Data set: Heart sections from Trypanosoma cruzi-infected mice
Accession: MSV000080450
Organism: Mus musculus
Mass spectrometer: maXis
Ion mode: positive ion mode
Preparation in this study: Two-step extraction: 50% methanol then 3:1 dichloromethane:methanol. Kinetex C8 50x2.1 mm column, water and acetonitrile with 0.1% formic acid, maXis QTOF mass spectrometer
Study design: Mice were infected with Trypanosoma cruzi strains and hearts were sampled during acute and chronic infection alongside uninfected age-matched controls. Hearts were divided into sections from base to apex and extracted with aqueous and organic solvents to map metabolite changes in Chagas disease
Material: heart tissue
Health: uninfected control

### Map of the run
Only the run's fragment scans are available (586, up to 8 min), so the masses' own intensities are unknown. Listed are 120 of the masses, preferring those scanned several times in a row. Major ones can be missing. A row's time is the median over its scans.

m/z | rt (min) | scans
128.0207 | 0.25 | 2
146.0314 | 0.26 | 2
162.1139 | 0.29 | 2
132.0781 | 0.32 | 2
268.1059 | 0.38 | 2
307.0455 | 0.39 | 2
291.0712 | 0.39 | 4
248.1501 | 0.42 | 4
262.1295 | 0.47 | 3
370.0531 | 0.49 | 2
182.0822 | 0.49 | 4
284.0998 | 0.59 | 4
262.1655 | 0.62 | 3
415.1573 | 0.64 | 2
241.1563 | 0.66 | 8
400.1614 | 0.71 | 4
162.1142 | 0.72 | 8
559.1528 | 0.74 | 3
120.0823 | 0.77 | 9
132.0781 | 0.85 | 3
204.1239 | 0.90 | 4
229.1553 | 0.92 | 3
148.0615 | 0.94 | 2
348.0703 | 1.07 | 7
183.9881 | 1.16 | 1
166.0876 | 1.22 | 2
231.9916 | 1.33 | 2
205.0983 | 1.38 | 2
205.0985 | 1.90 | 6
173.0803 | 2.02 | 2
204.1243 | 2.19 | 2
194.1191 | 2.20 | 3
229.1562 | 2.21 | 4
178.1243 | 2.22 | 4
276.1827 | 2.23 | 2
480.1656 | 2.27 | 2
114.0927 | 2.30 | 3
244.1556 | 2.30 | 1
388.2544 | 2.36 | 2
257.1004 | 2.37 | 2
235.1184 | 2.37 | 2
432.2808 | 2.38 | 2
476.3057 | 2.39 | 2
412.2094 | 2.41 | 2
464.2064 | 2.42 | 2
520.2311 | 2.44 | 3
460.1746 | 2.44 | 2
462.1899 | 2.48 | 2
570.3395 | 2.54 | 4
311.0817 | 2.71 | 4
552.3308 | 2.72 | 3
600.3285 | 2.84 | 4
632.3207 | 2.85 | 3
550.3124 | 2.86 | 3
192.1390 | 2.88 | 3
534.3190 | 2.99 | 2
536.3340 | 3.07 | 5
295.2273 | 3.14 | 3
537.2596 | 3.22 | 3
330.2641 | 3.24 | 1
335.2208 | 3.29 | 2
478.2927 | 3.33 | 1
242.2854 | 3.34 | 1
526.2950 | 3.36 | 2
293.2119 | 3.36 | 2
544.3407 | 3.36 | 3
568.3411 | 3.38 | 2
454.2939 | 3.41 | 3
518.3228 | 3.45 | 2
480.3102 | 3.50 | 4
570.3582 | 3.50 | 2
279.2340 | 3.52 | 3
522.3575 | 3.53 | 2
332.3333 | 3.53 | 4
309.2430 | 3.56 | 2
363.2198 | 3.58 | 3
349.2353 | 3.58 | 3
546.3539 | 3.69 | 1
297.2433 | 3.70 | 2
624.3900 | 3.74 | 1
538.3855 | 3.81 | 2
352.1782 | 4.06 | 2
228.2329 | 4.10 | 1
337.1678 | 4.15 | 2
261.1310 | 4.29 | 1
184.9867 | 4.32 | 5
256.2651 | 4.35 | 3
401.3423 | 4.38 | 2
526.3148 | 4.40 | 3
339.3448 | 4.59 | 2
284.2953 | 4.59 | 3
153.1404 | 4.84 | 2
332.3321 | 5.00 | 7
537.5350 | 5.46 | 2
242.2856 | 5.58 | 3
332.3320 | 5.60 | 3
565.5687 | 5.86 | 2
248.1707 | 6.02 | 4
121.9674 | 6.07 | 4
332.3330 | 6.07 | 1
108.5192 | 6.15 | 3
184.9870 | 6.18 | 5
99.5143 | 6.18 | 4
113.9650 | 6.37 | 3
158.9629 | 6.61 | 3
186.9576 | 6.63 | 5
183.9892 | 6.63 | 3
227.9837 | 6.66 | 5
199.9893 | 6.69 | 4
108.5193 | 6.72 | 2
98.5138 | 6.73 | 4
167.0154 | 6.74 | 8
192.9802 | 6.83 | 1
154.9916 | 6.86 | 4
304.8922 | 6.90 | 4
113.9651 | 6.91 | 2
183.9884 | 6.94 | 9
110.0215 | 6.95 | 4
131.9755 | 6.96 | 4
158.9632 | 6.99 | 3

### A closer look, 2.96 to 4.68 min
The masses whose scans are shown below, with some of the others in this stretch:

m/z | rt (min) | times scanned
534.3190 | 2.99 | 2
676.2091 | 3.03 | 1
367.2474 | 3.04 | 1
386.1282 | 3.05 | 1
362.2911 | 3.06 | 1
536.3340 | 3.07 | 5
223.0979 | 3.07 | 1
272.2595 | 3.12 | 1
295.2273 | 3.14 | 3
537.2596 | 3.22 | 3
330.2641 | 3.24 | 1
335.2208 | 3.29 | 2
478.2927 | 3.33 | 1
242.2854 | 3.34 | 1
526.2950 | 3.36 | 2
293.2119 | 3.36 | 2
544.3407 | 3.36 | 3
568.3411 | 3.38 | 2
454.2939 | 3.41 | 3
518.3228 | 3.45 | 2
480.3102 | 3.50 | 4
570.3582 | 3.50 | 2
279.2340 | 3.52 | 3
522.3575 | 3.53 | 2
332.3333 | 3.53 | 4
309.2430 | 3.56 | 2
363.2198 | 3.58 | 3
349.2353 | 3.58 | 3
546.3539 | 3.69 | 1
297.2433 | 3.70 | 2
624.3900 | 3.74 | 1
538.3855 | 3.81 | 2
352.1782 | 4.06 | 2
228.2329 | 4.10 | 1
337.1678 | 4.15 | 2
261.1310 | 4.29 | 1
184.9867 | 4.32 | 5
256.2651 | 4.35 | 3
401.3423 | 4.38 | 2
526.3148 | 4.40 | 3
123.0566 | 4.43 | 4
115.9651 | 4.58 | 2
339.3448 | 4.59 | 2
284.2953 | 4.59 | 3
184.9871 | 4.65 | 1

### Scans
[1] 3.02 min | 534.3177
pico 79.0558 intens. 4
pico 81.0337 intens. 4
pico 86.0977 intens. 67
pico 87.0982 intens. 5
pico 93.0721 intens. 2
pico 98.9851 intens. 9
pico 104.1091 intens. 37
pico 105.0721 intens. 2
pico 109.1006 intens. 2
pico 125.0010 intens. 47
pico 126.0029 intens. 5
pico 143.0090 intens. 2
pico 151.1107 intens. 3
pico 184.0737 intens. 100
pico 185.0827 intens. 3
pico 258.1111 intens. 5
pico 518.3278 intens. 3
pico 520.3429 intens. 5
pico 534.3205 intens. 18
Tentatively the lipid PC 18:2 (C26H48NO8P, [M+H]+). Estimated probability 0.69.
Fragment ions: 81.0337 C5H5O+ | 86.0977 C5H12N+ | 98.9851 H4O4P+ | 104.1091 C5H14NO+ | 125.0010 C2H6O4P+ | 184.0737 C5H15NO4P+ | 258.1111 C8H21NO6P+ | 534.3205 C26H49NO8P+ (precursor)

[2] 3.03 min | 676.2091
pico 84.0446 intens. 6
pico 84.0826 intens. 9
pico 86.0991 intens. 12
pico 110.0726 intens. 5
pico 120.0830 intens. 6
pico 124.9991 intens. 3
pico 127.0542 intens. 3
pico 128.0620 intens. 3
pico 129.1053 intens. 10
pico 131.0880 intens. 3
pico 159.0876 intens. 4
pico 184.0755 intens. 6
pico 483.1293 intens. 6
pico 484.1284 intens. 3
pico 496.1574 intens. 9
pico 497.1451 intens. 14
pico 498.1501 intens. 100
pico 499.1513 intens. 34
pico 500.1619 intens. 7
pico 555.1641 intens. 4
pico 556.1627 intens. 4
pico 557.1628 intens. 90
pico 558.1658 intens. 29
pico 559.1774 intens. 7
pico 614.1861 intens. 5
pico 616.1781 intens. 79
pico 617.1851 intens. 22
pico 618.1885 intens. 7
Low-mass fragments fit 129.1053 C6H13N2O+, 86.0991 C5H12N+, 84.0826 C5H10N+. No formula scored well. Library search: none.

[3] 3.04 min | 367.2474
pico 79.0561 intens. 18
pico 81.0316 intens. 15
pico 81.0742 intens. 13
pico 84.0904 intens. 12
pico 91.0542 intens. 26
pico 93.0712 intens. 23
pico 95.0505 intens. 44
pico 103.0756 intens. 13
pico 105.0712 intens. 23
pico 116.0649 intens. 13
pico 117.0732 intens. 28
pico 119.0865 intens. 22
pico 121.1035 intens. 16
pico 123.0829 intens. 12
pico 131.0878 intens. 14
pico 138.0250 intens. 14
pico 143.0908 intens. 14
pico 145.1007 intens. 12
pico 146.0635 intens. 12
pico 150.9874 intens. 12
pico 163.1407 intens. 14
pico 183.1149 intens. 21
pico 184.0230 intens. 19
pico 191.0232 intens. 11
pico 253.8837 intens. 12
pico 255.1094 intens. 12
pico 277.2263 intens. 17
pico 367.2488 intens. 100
Tentative composition C21H35O5+. A better scan would help confirm this.

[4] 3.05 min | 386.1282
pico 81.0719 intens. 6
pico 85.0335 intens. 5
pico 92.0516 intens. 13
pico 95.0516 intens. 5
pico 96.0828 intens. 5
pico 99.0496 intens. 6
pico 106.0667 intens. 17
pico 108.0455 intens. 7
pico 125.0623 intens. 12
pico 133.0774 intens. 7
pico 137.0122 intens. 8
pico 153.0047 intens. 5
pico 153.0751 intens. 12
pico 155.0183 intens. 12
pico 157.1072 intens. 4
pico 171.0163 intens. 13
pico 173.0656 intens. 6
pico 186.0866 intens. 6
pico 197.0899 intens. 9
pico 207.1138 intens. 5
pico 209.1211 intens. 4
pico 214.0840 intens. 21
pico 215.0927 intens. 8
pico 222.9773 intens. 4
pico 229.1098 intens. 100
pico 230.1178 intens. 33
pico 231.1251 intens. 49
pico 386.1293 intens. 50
Likely formula C18H19N5O3S ([M+H]+, ion C18H20N5O3S+). Estimated probability 0.71.
Chance of each structure for C18H19N5O3S [M+H]+: COc1ccc(C)c(Nc2nccnc2NS(=O)(=O)c2cccc(N)c2)c1 0.22 | Nc1ccc(S(=O)(=O)Nc2nc3ccccc3nc2N2CCOCC2)cc1 0.07 | other 0.71
Fragment ions: 81.0719 C6H9+ | 92.0516 C6H6N+ | 95.0516 C6H7O+ | 96.0828 C6H10N+ | 106.0667 C7H8N+ | 108.0455 C6H6NO+ | 125.0623 C7H9O2+ | 133.0774 C8H9N2+ | 153.0047 C4HN4O3+ | 153.0751 C9H13S+ | 155.0183 C7H7O2S+ | 173.0656 C8H13O2S+ | 207.1138 C11H15N2O2+ | 229.1098 C12H13N4O+ | 230.1178 C14H16NO2+ | 386.1293 C18H20N5O3S+ (precursor)

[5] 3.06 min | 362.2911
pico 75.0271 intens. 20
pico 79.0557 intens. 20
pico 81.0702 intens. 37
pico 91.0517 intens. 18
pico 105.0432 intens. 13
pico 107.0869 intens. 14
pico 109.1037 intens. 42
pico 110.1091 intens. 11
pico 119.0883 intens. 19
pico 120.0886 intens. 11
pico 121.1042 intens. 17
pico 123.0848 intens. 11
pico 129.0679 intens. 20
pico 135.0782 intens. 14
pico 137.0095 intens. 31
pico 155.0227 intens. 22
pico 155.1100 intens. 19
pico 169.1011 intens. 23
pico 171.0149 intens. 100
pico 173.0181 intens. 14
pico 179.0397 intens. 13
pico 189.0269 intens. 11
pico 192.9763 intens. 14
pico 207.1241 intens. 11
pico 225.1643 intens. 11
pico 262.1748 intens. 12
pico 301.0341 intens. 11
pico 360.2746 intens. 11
Tentative composition C19H40NO5+. A better scan would help confirm this.

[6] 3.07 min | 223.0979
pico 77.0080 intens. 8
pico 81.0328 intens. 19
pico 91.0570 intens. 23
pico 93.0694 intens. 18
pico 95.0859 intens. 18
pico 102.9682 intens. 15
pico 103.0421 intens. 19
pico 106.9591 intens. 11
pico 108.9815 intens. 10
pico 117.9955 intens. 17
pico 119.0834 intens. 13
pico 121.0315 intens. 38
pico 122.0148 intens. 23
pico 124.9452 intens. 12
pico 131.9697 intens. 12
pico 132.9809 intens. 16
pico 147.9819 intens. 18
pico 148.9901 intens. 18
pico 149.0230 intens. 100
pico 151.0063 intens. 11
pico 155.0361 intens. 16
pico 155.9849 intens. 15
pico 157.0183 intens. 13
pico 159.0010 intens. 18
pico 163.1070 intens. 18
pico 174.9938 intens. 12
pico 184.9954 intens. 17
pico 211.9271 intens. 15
Tentative composition C12H15O4+. Some main peaks are unassigned, so the spectrum may be mixed.

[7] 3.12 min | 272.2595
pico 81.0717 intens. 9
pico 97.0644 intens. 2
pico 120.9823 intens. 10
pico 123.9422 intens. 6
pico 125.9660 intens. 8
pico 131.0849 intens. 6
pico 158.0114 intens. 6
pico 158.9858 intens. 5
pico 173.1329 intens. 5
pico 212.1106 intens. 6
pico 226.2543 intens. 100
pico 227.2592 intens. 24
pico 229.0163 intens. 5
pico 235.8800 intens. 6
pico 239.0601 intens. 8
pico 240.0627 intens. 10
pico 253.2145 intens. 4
The ion is C16H34NO2+. Estimated probability 0.92.
Fragment ions: 81.0717 C6H9+ | 226.2543 C15H32N+ (CH2O2 lost)

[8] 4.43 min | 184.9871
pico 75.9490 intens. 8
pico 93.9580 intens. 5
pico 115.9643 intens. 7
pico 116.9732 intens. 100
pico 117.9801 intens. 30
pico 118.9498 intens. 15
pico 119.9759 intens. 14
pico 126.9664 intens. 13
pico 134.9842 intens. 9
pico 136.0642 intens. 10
Reads as inorganic or metal-containing ion. Estimated probability 0.80.

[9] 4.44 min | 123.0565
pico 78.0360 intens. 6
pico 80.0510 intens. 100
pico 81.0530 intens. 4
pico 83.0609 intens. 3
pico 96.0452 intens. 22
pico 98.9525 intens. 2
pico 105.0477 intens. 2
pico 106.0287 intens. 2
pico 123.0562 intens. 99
[M+H]+ of C6H6N2O, probably Nicotinamide, NC(=O)c1cccnc1. Estimated probability 0.89. Class: Pyridines and derivatives.
Chance of each structure for C6H6N2O [M+H]+: Nicotinamide, NC(=O)c1cccnc1 0.89 | other 0.11
Fragment ions: 78.0360 C5H4N+ (CH3NO lost) | 80.0510 C5H6N+ (HNCO lost) | 96.0452 C5H6NO+ (HCN lost) | 123.0562 C6H7N2O+ (precursor)

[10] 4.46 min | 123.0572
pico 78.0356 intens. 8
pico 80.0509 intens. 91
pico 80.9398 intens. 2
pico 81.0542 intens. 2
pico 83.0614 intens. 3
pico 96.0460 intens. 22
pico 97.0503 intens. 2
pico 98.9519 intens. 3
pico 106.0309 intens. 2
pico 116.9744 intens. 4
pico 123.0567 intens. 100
[M+H]+ of C6H6N2O, probably Nicotinamide, NC(=O)c1cccnc1. Estimated probability 0.89.
Chance of each structure for C6H6N2O [M+H]+: Nicotinamide, NC(=O)c1cccnc1 0.89 | other 0.11
Fragment ions: 78.0356 C5H4N+ (CH3NO lost) | 80.0509 C5H6N+ (HNCO lost) | 96.0460 C5H6NO+ (HCN lost) | 123.0567 C6H7N2O+ (precursor)

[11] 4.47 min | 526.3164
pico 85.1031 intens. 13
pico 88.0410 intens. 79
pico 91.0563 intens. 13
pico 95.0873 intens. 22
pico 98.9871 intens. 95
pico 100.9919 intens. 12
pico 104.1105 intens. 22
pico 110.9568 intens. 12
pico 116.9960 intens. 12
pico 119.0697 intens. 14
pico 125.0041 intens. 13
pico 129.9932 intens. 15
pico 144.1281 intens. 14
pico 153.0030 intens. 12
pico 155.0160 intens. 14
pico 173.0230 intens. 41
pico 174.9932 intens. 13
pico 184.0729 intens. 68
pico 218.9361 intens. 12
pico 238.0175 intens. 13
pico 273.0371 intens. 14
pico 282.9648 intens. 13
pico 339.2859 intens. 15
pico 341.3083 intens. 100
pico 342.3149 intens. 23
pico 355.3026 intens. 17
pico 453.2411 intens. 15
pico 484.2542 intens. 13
Probably LPS 18:0, C24H48NO9P, as [M+H]+. Estimated probability 0.79.
Fragment ions: 85.1031 C6H13+ | 88.0410 C3H6NO2+ | 91.0563 C7H7+ | 95.0873 C7H11+ | 119.0697 C5H11O3+ | 341.3083 C21H41O3+

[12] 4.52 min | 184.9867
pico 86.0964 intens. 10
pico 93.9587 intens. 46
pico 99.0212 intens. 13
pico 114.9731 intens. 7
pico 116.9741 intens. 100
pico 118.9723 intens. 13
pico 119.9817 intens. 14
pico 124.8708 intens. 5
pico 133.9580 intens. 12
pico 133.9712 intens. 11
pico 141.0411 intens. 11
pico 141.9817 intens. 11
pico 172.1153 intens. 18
Reads as inorganic or metal-containing ion. A better scan would help confirm this. Estimated probability 0.78.

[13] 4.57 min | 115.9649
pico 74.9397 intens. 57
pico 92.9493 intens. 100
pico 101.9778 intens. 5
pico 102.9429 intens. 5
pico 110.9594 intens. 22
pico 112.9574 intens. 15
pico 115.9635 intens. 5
Reads as inorganic or metal-containing ion. Estimated probability 0.80.

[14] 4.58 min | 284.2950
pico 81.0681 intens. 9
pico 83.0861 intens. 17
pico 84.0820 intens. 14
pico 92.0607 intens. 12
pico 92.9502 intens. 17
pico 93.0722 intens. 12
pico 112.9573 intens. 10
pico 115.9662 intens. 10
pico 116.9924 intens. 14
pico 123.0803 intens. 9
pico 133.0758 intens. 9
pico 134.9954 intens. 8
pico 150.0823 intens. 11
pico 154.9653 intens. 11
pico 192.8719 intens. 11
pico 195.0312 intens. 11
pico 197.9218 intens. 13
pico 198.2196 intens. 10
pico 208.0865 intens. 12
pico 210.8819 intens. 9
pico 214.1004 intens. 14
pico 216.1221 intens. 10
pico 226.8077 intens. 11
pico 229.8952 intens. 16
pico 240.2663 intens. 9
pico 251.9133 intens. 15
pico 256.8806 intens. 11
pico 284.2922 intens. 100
Low-mass fragments fit 84.0820 C5H10N+, 83.0861 C6H11+. No formula scored well. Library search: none.

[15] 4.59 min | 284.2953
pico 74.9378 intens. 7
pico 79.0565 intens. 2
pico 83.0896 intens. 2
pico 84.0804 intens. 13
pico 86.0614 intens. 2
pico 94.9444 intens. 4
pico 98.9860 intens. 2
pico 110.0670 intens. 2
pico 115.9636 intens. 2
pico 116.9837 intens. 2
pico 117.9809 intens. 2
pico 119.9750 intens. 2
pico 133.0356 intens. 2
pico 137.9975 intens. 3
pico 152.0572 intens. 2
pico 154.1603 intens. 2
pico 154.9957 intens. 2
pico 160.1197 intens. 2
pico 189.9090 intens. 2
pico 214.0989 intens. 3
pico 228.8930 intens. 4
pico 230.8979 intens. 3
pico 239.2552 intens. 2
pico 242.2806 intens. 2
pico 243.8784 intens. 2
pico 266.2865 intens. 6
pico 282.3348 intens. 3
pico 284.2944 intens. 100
The ion is C18H38NO+.

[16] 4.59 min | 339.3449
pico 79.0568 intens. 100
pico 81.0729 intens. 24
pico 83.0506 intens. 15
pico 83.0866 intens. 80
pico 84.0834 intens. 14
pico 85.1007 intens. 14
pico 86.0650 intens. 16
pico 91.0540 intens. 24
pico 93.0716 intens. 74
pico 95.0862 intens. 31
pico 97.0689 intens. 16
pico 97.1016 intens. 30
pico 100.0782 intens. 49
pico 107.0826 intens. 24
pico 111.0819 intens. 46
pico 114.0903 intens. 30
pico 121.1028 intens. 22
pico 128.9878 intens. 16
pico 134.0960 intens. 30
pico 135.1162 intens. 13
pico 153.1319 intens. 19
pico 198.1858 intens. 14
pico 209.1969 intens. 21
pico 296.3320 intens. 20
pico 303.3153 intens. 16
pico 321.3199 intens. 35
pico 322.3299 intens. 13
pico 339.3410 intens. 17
Low-mass fragments fit 97.1016 C7H13+, 93.0716 C7H9+, 85.1007 C6H13+, 84.0834 C5H10N+, 83.0866 C6H11+, 79.0568 C6H7+. No formula scored well. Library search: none.

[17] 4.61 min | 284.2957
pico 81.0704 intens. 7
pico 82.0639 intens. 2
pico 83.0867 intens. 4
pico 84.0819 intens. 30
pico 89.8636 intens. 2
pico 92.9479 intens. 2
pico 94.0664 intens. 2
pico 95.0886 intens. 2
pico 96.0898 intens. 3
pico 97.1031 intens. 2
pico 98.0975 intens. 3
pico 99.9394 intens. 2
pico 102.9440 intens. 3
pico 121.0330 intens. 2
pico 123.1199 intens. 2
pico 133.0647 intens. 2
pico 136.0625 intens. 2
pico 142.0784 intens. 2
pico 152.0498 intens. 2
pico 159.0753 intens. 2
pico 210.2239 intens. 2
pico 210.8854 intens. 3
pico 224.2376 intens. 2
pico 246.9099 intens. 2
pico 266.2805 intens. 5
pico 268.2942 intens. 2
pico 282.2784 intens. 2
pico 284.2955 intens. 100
Tentative composition C18H38NO+. Estimated probability 0.63.
Fragment ions: 81.0704 C6H9+ | 83.0867 C6H11+ | 84.0819 C5H10N+ | 97.1031 C7H13+ | 98.0975 C6H12N+ | 123.1199 C9H15+ | 210.2239 C14H28N+ (C4H10O lost) | 224.2376 C15H30N+ (C3H8O lost) | 284.2955 C18H38NO+ (precursor)

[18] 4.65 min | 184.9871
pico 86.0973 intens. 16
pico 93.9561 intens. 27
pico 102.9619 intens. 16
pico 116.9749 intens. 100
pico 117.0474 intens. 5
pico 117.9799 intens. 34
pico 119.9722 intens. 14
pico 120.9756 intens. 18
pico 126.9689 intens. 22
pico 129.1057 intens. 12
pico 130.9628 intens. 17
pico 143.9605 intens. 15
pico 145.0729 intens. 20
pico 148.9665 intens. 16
Reads as inorganic or metal-containing ion. A better scan would help confirm this. Estimated probability 0.72.

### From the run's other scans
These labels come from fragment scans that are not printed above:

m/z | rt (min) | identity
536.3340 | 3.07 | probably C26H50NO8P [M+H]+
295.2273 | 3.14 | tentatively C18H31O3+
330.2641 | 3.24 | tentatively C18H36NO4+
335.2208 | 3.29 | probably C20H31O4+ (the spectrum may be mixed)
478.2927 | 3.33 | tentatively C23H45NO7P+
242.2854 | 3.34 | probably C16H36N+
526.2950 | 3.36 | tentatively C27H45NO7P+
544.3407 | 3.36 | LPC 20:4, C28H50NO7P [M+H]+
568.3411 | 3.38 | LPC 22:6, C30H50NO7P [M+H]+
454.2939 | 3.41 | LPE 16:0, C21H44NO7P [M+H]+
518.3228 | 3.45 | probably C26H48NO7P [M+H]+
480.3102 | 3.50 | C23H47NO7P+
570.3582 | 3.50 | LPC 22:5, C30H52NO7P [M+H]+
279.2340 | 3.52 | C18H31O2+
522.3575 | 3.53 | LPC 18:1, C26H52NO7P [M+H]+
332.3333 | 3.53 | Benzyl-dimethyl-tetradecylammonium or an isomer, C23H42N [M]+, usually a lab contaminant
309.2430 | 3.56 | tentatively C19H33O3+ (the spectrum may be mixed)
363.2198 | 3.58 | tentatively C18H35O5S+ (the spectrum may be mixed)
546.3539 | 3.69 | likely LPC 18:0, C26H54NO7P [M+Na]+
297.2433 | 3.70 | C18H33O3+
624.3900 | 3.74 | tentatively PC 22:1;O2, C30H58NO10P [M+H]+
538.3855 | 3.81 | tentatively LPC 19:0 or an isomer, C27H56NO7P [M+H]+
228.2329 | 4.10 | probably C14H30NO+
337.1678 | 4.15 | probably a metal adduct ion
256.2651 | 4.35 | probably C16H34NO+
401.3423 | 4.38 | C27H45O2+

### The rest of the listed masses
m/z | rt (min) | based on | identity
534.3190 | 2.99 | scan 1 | tentatively PC 18:2, C26H48NO8P [M+H]+
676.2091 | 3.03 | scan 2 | unknown
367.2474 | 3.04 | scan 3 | tentatively C21H35O5+
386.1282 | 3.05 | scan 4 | probably C18H19N5O3S [M+H]+
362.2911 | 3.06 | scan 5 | tentatively C19H40NO5+
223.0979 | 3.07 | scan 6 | tentatively C12H15O4+ (the spectrum may be mixed)
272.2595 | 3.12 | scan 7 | C16H34NO2+
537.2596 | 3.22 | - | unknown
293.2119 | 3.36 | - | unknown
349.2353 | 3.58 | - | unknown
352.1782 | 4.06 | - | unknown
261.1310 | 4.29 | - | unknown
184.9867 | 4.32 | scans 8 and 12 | probably an inorganic or metal-containing ion
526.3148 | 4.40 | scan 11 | likely LPS 18:0, C24H48NO9P [M+H]+
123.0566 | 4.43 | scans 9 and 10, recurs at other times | likely Nicotinamide, C6H6N2O [M+H]+ (perhaps background, or a peak's tail)
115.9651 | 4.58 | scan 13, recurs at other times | probably an inorganic or metal-containing ion (perhaps background, or a peak's tail)
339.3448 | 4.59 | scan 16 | unknown
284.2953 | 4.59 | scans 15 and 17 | probably C18H38NO+
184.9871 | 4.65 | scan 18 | probably an inorganic or metal-containing ion